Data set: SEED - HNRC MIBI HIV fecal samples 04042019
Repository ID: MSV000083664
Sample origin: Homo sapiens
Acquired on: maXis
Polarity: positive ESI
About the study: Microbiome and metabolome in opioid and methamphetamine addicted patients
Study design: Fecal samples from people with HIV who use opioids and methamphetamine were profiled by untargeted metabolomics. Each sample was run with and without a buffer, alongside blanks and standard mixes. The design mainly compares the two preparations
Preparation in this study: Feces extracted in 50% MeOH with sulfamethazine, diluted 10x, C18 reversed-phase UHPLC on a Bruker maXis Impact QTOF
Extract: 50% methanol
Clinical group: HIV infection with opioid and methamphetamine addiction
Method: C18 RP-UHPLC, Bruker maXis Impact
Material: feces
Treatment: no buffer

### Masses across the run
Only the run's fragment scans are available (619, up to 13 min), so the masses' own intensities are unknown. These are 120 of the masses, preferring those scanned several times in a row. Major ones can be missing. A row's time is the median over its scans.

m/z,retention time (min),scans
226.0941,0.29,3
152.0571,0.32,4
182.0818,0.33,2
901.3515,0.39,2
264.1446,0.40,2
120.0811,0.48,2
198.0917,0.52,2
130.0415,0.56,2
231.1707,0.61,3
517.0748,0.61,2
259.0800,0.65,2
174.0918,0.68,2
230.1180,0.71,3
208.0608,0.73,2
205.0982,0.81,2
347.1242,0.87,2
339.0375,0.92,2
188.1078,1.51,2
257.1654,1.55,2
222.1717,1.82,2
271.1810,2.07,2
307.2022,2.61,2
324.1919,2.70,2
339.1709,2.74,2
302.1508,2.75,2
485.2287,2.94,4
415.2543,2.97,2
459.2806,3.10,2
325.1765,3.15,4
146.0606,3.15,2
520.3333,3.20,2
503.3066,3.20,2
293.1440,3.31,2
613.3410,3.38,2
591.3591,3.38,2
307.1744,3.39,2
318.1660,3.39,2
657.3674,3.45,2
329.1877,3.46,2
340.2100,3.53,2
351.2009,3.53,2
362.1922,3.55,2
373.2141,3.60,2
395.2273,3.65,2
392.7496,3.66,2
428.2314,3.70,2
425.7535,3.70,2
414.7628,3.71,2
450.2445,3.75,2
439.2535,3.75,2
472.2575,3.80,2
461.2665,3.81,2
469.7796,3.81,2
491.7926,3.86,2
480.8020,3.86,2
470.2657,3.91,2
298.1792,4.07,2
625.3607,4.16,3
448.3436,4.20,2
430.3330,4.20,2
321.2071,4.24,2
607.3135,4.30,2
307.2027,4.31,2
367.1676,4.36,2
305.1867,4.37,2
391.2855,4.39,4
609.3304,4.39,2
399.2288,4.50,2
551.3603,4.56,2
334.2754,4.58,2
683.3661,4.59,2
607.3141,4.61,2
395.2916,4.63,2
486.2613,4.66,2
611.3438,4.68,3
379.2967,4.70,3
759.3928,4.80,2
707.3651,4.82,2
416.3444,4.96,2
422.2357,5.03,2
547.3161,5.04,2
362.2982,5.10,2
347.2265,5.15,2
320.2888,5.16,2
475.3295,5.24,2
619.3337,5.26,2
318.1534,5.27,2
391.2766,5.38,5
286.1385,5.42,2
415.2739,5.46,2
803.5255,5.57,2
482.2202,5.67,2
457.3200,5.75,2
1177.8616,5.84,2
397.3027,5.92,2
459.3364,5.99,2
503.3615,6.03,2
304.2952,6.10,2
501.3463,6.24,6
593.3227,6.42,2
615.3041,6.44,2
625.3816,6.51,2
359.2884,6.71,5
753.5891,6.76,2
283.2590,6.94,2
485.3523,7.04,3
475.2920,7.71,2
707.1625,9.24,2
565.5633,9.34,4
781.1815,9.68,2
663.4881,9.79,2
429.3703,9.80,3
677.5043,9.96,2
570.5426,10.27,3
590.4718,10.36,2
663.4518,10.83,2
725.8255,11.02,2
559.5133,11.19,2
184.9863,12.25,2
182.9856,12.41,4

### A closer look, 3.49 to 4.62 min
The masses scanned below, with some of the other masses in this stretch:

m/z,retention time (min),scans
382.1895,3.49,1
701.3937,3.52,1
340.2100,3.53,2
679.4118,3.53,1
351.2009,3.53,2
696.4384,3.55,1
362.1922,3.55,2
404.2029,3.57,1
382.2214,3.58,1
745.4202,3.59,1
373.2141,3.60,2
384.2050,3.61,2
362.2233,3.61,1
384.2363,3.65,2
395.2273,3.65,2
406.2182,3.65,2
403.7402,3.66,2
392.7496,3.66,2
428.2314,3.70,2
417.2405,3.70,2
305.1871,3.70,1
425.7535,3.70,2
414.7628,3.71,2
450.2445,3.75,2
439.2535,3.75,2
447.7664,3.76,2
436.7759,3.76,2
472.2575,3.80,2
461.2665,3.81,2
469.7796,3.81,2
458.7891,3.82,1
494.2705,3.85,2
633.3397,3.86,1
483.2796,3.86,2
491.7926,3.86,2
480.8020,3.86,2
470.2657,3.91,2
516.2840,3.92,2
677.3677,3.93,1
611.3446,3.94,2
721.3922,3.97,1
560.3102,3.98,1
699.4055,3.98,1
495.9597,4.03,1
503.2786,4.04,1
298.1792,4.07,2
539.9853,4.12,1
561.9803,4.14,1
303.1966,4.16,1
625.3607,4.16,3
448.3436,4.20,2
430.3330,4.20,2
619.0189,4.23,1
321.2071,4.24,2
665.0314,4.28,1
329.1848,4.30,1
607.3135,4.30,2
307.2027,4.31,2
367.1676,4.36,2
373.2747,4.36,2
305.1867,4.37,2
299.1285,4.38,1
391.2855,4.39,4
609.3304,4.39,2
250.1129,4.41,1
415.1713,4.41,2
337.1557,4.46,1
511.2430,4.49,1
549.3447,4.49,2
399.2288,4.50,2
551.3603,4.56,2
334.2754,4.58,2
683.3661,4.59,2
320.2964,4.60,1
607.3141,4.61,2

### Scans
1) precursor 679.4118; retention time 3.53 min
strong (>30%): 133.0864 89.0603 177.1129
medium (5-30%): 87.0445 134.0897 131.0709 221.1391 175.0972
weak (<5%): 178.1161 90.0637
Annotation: [M+H]+ of C30H62O16; best candidate, uncertain: HO-PEG15-OH, OCCOCCOCCOCCOCCOCCOCCOCCOCCOCCOCCOCCOCCOCCOCCO. Confidence 0.69. Class: Organooxygen compounds.
Chance of each structure for C30H62O16 [M+H]+: HO-PEG15-OH, OCCOCCOCCOCCOCCOCCOCCOCCOCCOCCOCCOCCOCCOCCOCCO (69%) | none of these (31%)

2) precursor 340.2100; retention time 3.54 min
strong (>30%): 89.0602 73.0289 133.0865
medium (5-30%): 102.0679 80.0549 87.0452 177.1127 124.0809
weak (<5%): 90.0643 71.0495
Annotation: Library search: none. No confident formula. By mass alone: 133.0865 C6H13O3+, 89.0602 C4H9O2+, 87.0452 C4H7O2+, 73.0289 C3H5O2+. Commonly read as 133.0865 (polyethylene glycol unit), 89.0602 (polyethylene glycol unit), though other structures fit.

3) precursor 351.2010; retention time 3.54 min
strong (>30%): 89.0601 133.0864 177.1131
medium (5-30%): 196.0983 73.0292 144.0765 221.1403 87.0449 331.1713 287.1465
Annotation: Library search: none. Candidate ion formulas, none certain: C16H31O8+, score 0.21. By mass alone: 144.0765 C5H10N3O2+, 89.0601 C4H9O2+, 87.0449 C4H7O2+, 73.0292 C3H5O2+. Commonly read as 89.0601 (polyethylene glycol unit), though other structures fit.

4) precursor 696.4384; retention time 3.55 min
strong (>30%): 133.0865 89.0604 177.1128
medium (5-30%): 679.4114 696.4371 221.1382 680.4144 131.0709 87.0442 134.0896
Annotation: Comes out with scan 1, and together they fit one molecule, C30H62O16, as [M+H]+ there and [M+NH4]+ here. Likely HO-PEG15-OH, OCCOCCOCCOCCOCCOCCOCCOCCOCCOCCOCCOCCOCCOCCOCCO (C30H62O16, [M+NH4]+). Confidence 0.76. Class: Organooxygen compounds.
Chance of each structure for C30H62O16 [M+NH4]+: HO-PEG15-OH, OCCOCCOCCOCCOCCOCCOCCOCCOCCOCCOCCOCCOCCOCCOCCO (76%) | none of these (24%)

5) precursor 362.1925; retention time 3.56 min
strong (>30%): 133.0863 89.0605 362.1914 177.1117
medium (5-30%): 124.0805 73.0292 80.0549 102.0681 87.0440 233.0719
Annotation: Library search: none. Candidate ion formulas, none certain: C15H28N3O7+, score 0.11. By mass alone: 89.0605 C4H9O2+, 87.0440 C4H7O2+, 73.0292 C3H5O2+. Commonly read as 89.0605 (polyethylene glycol unit), though other structures fit.

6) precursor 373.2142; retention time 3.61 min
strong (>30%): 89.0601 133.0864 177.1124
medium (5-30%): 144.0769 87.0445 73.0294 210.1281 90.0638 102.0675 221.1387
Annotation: Likely magnesium adduct ion: MgC17H35NO4S+. Confidence 0.54.

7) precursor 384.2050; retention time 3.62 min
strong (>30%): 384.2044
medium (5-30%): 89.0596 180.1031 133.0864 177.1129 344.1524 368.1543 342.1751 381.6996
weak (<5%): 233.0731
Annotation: Tentative composition C23H27N3NaO+. This scan alone may not settle the call.

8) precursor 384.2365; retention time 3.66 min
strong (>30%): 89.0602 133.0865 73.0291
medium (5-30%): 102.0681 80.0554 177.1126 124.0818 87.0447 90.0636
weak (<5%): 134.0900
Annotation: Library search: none. Candidate ion formulas, none certain: C18H35NNaO6+, score 0.08. By mass alone: 133.0865 C6H13O3+, 89.0602 C4H9O2+, 87.0447 C4H7O2+, 73.0291 C3H5O2+. Commonly read as 133.0865 (polyethylene glycol unit), 89.0602 (polyethylene glycol unit), though other structures fit.

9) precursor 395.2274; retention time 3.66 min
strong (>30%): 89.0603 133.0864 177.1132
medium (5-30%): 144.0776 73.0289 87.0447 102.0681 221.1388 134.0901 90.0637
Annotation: Likely magnesium adduct ion: MgC18H33N3O5+. Confidence 0.52.

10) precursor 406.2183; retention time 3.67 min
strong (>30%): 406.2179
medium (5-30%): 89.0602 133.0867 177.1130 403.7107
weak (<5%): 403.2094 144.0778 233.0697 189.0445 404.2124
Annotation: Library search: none. No confident formula. By mass alone: 133.0867 C6H13O3+, 89.0602 C4H9O2+. Commonly read as 133.0867 (polyethylene glycol unit), 89.0602 (polyethylene glycol unit), though other structures fit.

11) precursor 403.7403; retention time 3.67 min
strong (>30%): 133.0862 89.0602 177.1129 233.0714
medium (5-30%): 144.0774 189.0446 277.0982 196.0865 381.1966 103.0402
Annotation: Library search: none. No confident formula. By mass alone: 103.0402 C4H7O3+, 89.0602 C4H9O2+. Commonly read as 89.0602 (polyethylene glycol unit), though other structures fit.

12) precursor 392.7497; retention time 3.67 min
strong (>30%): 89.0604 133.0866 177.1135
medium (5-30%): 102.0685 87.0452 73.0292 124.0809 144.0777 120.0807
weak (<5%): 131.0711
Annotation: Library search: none. No confident formula. By mass alone: 133.0866 C6H13O3+, 120.0807 C8H10N+, 89.0604 C4H9O2+, 87.0452 C4H7O2+, 73.0292 C3H5O2+. Commonly read as 133.0866 (polyethylene glycol unit), 89.0604 (polyethylene glycol unit), though other structures fit.

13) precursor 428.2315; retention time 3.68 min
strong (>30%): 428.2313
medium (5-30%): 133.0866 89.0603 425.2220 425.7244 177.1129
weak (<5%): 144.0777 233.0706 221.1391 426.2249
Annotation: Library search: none. No confident formula. By mass alone: 133.0866 C6H13O3+, 89.0603 C4H9O2+. Commonly read as 133.0866 (polyethylene glycol unit), 89.0603 (polyethylene glycol unit), though other structures fit.

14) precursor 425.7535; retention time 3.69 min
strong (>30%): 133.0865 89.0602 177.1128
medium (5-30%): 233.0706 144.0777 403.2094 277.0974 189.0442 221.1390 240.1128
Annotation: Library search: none. No confident formula. By mass alone: 133.0865 C6H13O3+, 89.0602 C4H9O2+. Commonly read as 133.0865 (polyethylene glycol unit), 89.0602 (polyethylene glycol unit), though other structures fit.

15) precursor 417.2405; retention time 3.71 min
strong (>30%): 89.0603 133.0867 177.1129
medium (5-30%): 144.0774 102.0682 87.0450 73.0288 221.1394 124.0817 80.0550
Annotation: Likely magnesium adduct ion: MgC13H37N4O9+. Confidence 0.59.

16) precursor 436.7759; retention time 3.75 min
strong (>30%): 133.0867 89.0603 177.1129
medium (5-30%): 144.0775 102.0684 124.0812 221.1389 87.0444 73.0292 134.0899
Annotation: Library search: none. No confident formula. By mass alone: 133.0867 C6H13O3+, 89.0603 C4H9O2+, 87.0444 C4H7O2+, 73.0292 C3H5O2+. Commonly read as 133.0867 (polyethylene glycol unit), 89.0603 (polyethylene glycol unit), though other structures fit.

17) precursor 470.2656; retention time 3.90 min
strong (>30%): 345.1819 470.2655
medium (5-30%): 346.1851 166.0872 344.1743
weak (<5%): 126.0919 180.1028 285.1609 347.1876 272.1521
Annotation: The ion is C26H36N3O5+. Possibly formed in the source. Confidence 0.92.

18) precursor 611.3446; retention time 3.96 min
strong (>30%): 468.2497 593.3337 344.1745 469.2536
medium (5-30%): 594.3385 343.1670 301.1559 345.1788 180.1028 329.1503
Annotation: C33H47N4O7+; most likely C33H46N4O7 as [M+H]+. No structure assigned. Confidence 0.99. Class: Tetrapyrroles and derivatives.
Chance of each structure for C33H46N4O7 [M+H]+: CCC1C(C=C2NC(Cc3[nH]c(CC4NC(=O)C(C(C)O)=C4C)c(C)c3CCC(=O)O)=C(CCC(=O)O)C2C)NC(=O)C1C (6%) | CC=C1C(O)NC(Cc2[nH]c(C=c3[nH]c(=C(O)C4NC(=O)C(C)C4CC)c(C)c3CCC(=O)O)c(CCC(=O)O)c2C)C1C (6%) | none of these (88%)

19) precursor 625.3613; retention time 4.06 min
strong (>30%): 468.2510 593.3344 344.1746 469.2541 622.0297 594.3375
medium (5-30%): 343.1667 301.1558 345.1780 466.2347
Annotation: C34H49N4O7+; most likely C34H48N4O7 as [M+H]+. No structure assigned. Confidence 0.94. Class: Tetrapyrroles and derivatives.

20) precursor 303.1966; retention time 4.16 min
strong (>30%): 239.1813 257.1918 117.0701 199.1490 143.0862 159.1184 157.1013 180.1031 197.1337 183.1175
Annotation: The ion is C19H27O3+. Confidence 1.00.

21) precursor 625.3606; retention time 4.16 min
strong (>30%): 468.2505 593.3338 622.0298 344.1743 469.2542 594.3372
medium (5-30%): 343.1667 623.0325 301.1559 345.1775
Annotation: C34H49N4O7+; most likely C34H48N4O7 as [M+H]+. No structure assigned. Confidence 0.94. Class: Tetrapyrroles and derivatives.

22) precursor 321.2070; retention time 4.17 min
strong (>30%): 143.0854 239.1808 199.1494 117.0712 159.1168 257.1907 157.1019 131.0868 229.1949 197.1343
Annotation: C19H29O4+; most likely C19H28O4 as [M+H]+. No structure assigned. Confidence 0.94.

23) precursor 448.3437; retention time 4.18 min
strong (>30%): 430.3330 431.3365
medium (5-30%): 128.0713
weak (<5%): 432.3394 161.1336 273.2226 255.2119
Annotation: The ion is C27H46NO4+. Confidence 1.00. Class: Steroids and steroid derivatives.

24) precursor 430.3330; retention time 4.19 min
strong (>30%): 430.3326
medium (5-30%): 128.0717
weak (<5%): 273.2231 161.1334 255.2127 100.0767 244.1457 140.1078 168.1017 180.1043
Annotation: The ion is C27H44NO3+. Confidence 1.00. Class: Steroids and steroid derivatives.

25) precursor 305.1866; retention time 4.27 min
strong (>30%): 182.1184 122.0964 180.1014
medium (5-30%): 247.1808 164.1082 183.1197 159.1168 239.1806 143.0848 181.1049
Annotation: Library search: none. No confident formula. By mass alone: 164.1082 C10H14NO+, 159.1168 C12H15+, 122.0964 C8H12N+.

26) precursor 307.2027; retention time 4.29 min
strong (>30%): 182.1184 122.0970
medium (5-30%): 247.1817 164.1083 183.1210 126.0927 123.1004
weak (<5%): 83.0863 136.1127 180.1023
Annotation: Tentative composition C17H27N2O3+. Confidence 0.51.

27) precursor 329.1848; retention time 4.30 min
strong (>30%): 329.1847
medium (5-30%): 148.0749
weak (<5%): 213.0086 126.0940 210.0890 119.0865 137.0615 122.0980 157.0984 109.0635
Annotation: Tentative composition C17H26N2NaO3+. This scan alone may not settle the call.

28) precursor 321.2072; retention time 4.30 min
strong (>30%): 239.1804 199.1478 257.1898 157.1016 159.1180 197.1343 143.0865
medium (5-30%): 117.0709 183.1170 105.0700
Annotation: C19H29O4+; most likely C19H28O4 as [M+H]+. No structure assigned. Confidence 0.84.

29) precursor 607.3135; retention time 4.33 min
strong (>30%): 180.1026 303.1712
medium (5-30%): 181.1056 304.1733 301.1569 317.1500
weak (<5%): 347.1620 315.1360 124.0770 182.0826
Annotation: C33H43N4O7+; most likely C33H42N4O7 as [M+H]+. No structure assigned. Confidence 0.89. Class: Tetrapyrroles and derivatives.

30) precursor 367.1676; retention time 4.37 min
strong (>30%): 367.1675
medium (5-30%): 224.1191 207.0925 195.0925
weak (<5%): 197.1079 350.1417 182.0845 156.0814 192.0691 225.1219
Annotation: [M+H]+ of C22H18N6. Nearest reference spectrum Rilpivirine, Cc1cc(C=CC#N)cc(C)c1Nc1ccnc(Nc2ccc(C#N)cc2)n1; the fit is partial, so an isomer is as likely. Class: Benzenoids / Benzene and substituted derivatives.

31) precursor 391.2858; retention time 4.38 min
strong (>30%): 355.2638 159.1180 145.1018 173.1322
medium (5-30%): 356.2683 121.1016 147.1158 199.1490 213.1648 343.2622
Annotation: The ion is C24H39O4+. Confidence 1.00. Class: Steroids and steroid derivatives.

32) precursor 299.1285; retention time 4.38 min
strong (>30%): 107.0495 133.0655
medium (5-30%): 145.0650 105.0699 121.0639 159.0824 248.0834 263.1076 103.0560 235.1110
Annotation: Level 2: Enterolactone | C18H18O4 | [M+H]+ | O=C1OCC(Cc2cccc(O)c2)C1Cc1cccc(O)c1. Compound class: Furanoid lignans.

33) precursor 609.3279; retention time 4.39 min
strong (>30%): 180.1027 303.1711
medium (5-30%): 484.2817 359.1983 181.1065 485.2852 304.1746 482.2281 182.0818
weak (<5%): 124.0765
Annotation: C33H45N4O7+; most likely C33H44N4O7 as [M+H]+. No structure assigned. Confidence 0.84. Class: Tetrapyrroles and derivatives.

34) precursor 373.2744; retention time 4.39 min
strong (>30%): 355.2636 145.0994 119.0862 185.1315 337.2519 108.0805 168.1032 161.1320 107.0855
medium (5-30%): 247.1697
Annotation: The ion is C24H37O3+.

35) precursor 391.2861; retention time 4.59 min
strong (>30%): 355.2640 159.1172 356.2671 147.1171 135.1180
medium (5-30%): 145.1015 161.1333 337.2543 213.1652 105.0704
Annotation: C24H39O4+; most likely C24H40O5 as [M+H-H2O]+. No structure assigned. Confidence 0.96. Class: Steroids and steroid derivatives.
Chance of each structure: 3alpha,12alpha-Dihydroxy-5beta-chol-8-en-24-oic Acid, CC(CCC(=O)O)C1CCC2C3=C(CC(O)C21C)C1(C)CCC(O)CC1CC3 as [M+H]+ (16%) | cholic acid, CC(CCC(=O)O)C1CCC2C3C(O)CC4CC(O)CCC4(C)C3CC(O)C12C as [M+H-H2O]+ (10%) | avicholic acid, CC(CCC(=O)O)C1C(O)CC2C3C(O)CC4CC(O)CCC4(C)C3CCC21C as [M+H-H2O]+ (3%) | none of these (71%)

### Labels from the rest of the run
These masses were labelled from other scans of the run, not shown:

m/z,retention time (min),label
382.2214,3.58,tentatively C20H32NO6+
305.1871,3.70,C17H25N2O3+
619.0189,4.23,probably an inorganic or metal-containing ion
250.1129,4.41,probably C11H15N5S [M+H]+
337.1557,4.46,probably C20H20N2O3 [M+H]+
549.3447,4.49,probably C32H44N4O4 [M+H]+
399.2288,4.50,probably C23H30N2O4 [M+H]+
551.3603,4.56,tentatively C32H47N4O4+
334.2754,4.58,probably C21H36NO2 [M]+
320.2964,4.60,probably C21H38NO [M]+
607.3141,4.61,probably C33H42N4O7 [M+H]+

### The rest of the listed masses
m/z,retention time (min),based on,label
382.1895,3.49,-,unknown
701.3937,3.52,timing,"probably [M+Na]+ of the molecule that gives 696.4384 (likely HO-PEG15-OH), usually a lab contaminant"
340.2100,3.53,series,"probably a PEG-type polymer or detergent, in a series with steps of C2H4O"
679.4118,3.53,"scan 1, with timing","probably [M+H]+ of the molecule that gives 696.4384 (likely HO-PEG15-OH), usually a lab contaminant"
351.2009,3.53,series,"probably a PEG-type polymer or detergent, in a series with steps of C2H4O"
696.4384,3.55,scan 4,"likely HO-PEG15-OH, C30H62O16 [M+NH4]+, usually a lab contaminant"
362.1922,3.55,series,"probably a PEG-type polymer or detergent, in a series with steps of C2H4O"
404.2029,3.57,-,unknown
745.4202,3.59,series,"probably a PEG-type polymer or detergent, in a series with steps of C2H4O"
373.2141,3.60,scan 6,"probably a magnesium adduct ion, in a PEG-type series, so probably a contaminant"
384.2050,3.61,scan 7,tentatively C23H27N3NaO+
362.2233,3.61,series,"probably a PEG-type polymer or detergent, in a series with steps of C2H4O"
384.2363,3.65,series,"probably a PEG-type polymer or detergent, in a series with steps of C2H4O"
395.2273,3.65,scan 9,"probably a magnesium adduct ion, in a PEG-type series, so probably a contaminant"
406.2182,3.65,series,"probably a PEG-type polymer or detergent, in a series with steps of C2H4O"
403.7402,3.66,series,"probably a PEG-type polymer or detergent, in a series with steps of C2H4O"
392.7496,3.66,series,"probably a PEG-type polymer or detergent, in a series with steps of C2H4O"
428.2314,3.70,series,"probably a PEG-type polymer or detergent, in a series with steps of C2H4O"
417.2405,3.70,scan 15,"probably a magnesium adduct ion, in a PEG-type series, so probably a contaminant"
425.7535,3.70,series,"probably a PEG-type polymer or detergent, in a series with steps of C2H4O"
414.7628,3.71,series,"probably a PEG-type polymer or detergent, in a series with steps of C2H4O"
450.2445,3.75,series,"probably a PEG-type polymer or detergent, in a series with steps of C2H4O"
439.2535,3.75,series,"probably a PEG-type polymer or detergent, in a series with steps of C2H4O"
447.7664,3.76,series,"probably a PEG-type polymer or detergent, in a series with steps of C2H4O"
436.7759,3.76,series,"probably a PEG-type polymer or detergent, in a series with steps of C2H4O"
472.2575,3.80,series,"probably a PEG-type polymer or detergent, in a series with steps of C2H4O"
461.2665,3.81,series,"probably a PEG-type polymer or detergent, in a series with steps of C2H4O"
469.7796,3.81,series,"probably a PEG-type polymer or detergent, in a series with steps of C2H4O"
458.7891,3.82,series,"probably a PEG-type polymer or detergent, in a series with steps of C2H4O"
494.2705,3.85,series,"probably a PEG-type polymer or detergent, in a series with steps of C2H4O"
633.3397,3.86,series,"probably a PEG-type polymer or detergent, in a series with steps of C2H4O"
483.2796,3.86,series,"probably a PEG-type polymer or detergent, in a series with steps of C2H4O"
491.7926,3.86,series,"probably a PEG-type polymer or detergent, in a series with steps of C2H4O"
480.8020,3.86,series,"probably a PEG-type polymer or detergent, in a series with steps of C2H4O"
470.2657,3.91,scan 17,probably C26H36N3O5+
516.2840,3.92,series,"probably a PEG-type polymer or detergent, in a series with steps of C2H4O"
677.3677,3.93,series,"probably a PEG-type polymer or detergent, in a series with steps of C2H4O"
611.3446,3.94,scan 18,probably C33H46N4O7 [M+H]+
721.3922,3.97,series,"probably a PEG-type polymer or detergent, in a series with steps of C2H4O"
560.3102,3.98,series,"probably a PEG-type polymer or detergent, in a series with steps of C2H4O"
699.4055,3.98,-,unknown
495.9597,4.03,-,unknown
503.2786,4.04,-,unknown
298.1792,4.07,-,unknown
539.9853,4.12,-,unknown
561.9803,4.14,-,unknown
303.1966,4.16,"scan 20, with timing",probably [M+H-H2O]+ of the molecule that gives 321.2071 (C19H28O4)
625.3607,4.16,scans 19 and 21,probably C34H48N4O7 [M+H]+
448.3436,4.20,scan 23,C27H46NO4+
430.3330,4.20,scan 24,C27H44NO3+
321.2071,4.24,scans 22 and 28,probably C19H28O4 [M+H]+
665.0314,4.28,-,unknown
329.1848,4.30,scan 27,tentatively C17H26N2NaO3+
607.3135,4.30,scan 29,probably C33H42N4O7 [M+H]+
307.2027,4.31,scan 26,tentatively C17H27N2O3+
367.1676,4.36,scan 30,"tentatively Rilpivirine or an isomer, C22H18N6 [M+H]+"
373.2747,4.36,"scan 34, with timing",probably [M+H-2H2O]+ of the molecule that gives 391.2855 (C24H40O5)
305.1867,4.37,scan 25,unknown
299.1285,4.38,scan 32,"putatively Enterolactone, C18H18O4 [M+H]+"
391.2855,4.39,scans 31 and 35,probably C24H40O5 [M+H-H2O]+
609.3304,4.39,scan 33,probably C33H44N4O7 [M+H]+
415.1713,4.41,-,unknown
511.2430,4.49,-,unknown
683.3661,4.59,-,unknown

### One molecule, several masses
- At 3.55 min, 3 masses probably come from one molecule, likely HO-PEG15-OH (C30H62O16), usually a lab contaminant: 696.4384 [M+NH4]+, 679.4118 [M+H]+ and 701.3937 [M+Na]+.
- At 4.24 min, 2 masses probably come from one molecule, C19H28O4: 321.2071 [M+H]+ and 303.1966 [M+H-H2O]+.
- At 4.39 min, 2 masses probably come from one molecule, C24H40O5: 391.2855 [M+H-H2O]+ and 373.2747 [M+H-2H2O]+.